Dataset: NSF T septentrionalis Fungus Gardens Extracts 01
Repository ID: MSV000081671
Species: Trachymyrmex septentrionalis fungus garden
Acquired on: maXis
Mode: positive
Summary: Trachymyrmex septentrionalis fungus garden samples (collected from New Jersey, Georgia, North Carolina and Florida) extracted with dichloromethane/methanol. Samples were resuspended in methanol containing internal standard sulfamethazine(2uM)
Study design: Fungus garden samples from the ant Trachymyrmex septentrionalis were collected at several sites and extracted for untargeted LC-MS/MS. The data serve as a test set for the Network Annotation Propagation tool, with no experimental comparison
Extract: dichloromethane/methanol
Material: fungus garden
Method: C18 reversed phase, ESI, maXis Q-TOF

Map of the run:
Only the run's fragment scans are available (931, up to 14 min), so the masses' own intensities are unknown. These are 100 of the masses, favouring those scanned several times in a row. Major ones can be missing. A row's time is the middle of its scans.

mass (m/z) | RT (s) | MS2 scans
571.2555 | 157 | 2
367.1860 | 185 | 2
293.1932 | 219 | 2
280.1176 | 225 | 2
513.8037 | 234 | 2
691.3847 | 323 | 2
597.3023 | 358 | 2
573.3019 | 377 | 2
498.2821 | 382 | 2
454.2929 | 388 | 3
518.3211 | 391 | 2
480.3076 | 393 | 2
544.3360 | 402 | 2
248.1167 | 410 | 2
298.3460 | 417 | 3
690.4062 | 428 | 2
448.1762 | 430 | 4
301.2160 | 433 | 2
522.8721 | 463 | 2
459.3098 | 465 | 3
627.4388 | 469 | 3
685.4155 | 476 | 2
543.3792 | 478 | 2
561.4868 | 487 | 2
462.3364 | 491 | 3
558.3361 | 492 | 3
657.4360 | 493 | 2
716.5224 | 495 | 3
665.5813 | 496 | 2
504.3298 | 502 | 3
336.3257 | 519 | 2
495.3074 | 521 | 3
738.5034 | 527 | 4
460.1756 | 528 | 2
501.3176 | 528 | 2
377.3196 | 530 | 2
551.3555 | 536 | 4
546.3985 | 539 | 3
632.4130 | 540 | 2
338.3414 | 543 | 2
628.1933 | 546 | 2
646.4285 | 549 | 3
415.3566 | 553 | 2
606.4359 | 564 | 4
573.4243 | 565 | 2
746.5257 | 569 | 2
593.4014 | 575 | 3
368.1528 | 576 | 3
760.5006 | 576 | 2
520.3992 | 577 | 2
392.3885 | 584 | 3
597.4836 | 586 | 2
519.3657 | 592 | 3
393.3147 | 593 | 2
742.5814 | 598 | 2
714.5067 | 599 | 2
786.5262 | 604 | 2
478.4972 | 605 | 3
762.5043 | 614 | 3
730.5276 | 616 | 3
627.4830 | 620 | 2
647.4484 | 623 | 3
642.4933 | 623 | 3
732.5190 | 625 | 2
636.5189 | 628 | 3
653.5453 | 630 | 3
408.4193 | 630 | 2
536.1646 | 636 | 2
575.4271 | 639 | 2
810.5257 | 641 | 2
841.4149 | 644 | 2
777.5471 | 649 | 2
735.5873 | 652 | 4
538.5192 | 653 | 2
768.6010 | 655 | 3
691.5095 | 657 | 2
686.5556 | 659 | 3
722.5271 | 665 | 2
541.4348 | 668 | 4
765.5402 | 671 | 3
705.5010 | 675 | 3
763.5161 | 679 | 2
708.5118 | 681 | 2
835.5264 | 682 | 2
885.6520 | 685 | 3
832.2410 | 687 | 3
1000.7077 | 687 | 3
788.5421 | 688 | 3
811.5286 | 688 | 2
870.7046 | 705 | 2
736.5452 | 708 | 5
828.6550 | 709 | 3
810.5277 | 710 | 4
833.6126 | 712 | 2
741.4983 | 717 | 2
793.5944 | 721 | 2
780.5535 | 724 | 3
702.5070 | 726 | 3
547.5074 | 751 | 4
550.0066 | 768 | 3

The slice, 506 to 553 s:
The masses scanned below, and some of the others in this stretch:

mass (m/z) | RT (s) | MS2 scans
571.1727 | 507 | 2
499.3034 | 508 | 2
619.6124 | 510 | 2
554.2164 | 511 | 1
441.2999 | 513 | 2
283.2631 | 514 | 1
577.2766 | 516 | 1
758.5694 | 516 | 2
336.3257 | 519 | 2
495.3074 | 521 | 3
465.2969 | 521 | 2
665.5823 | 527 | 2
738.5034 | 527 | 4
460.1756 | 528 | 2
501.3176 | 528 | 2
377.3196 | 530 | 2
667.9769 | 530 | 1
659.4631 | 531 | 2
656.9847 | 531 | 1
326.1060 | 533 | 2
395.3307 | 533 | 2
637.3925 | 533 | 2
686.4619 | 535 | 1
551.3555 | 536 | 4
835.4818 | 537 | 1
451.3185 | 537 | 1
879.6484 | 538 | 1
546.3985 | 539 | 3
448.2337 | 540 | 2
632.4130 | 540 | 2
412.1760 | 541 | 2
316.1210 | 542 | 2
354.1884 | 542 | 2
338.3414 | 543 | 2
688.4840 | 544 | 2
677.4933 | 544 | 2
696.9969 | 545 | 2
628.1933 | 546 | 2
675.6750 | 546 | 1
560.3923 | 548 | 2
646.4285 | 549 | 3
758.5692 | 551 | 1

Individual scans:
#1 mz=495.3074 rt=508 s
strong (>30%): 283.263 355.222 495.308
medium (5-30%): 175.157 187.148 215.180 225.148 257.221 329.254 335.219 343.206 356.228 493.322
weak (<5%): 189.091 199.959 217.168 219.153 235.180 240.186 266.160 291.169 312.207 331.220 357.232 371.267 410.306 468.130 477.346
Tentative composition C29H44NaO5+. This scan alone may not settle the call.

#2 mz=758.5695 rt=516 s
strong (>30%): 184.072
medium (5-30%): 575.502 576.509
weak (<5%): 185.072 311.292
Level 3: PC 34:2 | C42H80NO8P | [M+H]+.

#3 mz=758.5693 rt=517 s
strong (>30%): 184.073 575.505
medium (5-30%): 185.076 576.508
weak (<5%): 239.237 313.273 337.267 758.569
phosphatidylcholine; PC 34:2; C42H80NO8P; [M+H]+.

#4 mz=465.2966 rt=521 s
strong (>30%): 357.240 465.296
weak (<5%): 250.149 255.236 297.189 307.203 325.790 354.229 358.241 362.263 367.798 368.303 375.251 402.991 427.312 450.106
Tentative composition C28H42NaO4+. This ion alone may not settle the call. Estimated probability 0.80.

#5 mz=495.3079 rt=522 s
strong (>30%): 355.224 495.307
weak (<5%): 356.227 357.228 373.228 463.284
Tentative composition C29H44NaO5+. This ion alone may not settle the call. Estimated probability 0.66.

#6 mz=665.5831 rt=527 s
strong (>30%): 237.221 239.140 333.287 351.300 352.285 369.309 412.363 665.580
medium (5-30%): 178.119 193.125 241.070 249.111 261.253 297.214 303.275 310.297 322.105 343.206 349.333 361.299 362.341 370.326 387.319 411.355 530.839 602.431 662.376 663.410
Tentative composition C40H77N2O5+.

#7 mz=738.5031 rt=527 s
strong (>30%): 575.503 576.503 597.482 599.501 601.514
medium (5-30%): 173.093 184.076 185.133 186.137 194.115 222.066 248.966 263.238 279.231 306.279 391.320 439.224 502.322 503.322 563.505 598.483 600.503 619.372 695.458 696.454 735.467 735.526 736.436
Mass differences fit C3H6 to 696.454, C2H8NO4P to 597.482. Tentative composition C41H73NO8P+.

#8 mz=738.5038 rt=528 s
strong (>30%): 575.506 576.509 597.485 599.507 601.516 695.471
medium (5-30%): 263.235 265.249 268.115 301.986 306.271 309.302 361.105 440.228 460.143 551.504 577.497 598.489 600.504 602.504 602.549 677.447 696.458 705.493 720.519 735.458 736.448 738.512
Mass differences fit C3H6 to 696.458, C2H8NO4P to 597.485. Likely formula C39H74NO8P ([M+Na]+, ion C39H74NNaO8P+). Estimated probability 0.75. Likely class: Glycerophospholipids.

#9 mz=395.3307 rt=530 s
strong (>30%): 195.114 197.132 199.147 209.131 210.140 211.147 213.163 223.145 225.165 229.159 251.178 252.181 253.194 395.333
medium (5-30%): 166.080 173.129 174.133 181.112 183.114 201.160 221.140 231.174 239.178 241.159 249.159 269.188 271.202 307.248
Composition C28H43O+; not identified further. This scan alone may not settle the call.

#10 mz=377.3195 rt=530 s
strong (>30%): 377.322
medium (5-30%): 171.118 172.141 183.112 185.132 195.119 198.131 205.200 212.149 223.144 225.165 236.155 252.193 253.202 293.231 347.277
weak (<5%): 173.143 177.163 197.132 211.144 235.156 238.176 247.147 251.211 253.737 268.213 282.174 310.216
Likely formula C28H44O2 ([M+H-2H2O]+, ion C28H41+).

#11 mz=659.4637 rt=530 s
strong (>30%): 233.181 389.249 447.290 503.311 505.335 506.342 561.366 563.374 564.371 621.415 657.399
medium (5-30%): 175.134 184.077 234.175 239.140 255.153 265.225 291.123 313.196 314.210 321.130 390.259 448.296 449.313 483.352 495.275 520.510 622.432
Tentative composition C36H68O8P+. This ion alone may not settle the call.

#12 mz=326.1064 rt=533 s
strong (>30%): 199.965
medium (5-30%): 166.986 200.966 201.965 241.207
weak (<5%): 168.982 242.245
Tentative composition C16H24NS3+. Estimated probability 0.53.

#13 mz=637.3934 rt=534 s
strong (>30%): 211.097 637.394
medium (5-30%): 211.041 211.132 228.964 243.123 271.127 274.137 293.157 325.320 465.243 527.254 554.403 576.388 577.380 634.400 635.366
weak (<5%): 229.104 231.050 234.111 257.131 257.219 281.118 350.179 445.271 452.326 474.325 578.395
Tentative composition C35H57O10+. Estimated probability 0.63.

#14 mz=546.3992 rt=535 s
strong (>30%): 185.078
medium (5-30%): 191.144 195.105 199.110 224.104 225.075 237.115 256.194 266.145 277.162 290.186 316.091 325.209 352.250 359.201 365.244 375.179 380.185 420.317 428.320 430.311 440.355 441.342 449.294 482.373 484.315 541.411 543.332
Tentative composition C29H56NO8+. This ion alone may not settle the call. Some main peaks are unassigned, so the spectrum may be mixed.

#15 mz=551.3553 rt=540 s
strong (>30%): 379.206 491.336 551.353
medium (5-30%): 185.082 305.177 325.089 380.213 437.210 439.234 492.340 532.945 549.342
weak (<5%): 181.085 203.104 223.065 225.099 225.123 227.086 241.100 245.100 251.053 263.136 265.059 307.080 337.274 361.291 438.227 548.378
Tentative composition C29H52NaO8+. This scan alone may not settle the call.

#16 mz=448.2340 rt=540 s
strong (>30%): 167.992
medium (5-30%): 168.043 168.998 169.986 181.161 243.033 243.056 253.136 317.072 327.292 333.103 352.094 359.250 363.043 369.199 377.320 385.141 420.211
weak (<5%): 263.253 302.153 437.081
Likely formula C25H37NO2S2 ([M+H]+, ion C25H38NO2S2+). This scan alone may not settle the call. Estimated probability 0.73.
Ranked candidates for C25H37NO2S2 [M+H]+: CCCCCCC(O)CC=CCCCCCCCC(=O)Sc1nc2ccccc2s1 (in silico) (0.14) | other (0.86)

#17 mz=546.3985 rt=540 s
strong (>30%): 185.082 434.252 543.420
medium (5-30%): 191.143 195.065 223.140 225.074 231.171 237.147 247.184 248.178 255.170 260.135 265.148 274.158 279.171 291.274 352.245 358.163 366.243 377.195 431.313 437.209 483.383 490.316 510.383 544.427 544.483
Tentative composition C29H56NO8+. This ion alone may not settle the call.

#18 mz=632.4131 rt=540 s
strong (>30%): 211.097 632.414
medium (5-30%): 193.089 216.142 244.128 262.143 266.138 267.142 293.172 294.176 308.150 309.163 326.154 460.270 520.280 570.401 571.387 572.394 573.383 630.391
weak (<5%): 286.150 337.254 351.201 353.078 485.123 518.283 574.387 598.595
Mass differences fit C2H4O2 to 572.394. Tentative composition C36H58NO8+. This scan alone may not settle the call. Estimated probability 0.80.

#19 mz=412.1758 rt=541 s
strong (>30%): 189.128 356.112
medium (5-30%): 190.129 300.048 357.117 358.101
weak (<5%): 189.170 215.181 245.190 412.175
Likely metal adduct ion. Estimated probability 0.54.

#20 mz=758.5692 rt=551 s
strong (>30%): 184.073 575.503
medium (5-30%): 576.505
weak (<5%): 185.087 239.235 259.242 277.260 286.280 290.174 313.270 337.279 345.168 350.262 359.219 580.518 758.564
phosphatidylcholine; PC 34:2; C42H80NO8P; [M+H]+.

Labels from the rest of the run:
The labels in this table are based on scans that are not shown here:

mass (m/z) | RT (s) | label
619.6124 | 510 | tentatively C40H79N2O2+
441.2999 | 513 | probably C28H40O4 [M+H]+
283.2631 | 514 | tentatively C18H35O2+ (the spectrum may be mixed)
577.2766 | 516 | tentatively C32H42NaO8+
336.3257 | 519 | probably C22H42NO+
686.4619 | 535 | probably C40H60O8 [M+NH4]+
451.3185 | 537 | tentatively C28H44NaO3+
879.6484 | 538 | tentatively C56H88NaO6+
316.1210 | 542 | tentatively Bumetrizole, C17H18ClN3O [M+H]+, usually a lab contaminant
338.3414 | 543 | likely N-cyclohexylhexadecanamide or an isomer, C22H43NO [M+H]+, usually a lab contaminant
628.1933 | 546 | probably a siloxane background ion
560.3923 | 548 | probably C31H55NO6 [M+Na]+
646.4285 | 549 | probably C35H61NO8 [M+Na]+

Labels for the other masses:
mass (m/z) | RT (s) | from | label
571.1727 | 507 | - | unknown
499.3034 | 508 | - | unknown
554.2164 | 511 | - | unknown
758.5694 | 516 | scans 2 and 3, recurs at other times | PC 34:2, C42H80NO8P [M+H]+ (perhaps background, or a peak's tail)
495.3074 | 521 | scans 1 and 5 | tentatively C29H44NaO5+
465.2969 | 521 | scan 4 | tentatively C28H42NaO4+
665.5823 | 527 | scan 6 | tentatively C40H77N2O5+
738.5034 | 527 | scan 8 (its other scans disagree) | probably C39H74NO8P [M+Na]+
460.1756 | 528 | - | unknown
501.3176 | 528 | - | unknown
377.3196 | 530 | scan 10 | probably C28H44O2 [M+H-2H2O]+
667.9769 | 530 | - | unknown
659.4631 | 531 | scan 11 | tentatively C36H68O8P+
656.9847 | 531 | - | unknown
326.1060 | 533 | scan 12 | tentatively C16H24NS3+
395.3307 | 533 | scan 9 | probably C28H43O+
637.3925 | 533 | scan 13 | tentatively C35H57O10+
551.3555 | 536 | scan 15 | tentatively C29H52NaO8+
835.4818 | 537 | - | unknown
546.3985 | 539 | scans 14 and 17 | tentatively C29H56NO8+ (the spectrum may be mixed)
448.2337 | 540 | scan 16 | probably C25H37NO2S2 [M+H]+
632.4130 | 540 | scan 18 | tentatively C36H58NO8+
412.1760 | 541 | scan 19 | probably a metal adduct ion
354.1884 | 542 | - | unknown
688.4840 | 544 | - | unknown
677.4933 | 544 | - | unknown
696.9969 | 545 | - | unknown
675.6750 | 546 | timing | probably [2M+H]+ of the molecule that gives 338.3414 (likely N-cyclohexylhexadecanamide or an isomer), usually a lab contaminant
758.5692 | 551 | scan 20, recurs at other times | PC 34:2, C42H80NO8P [M+H]+ (perhaps background, or a peak's tail)

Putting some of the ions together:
- At 543 s, 2 masses probably come from one molecule, likely N-cyclohexylhexadecanamide or an isomer (C22H43NO), usually a lab contaminant: 338.3414 [M+H]+ and 675.6750 [2M+H]+.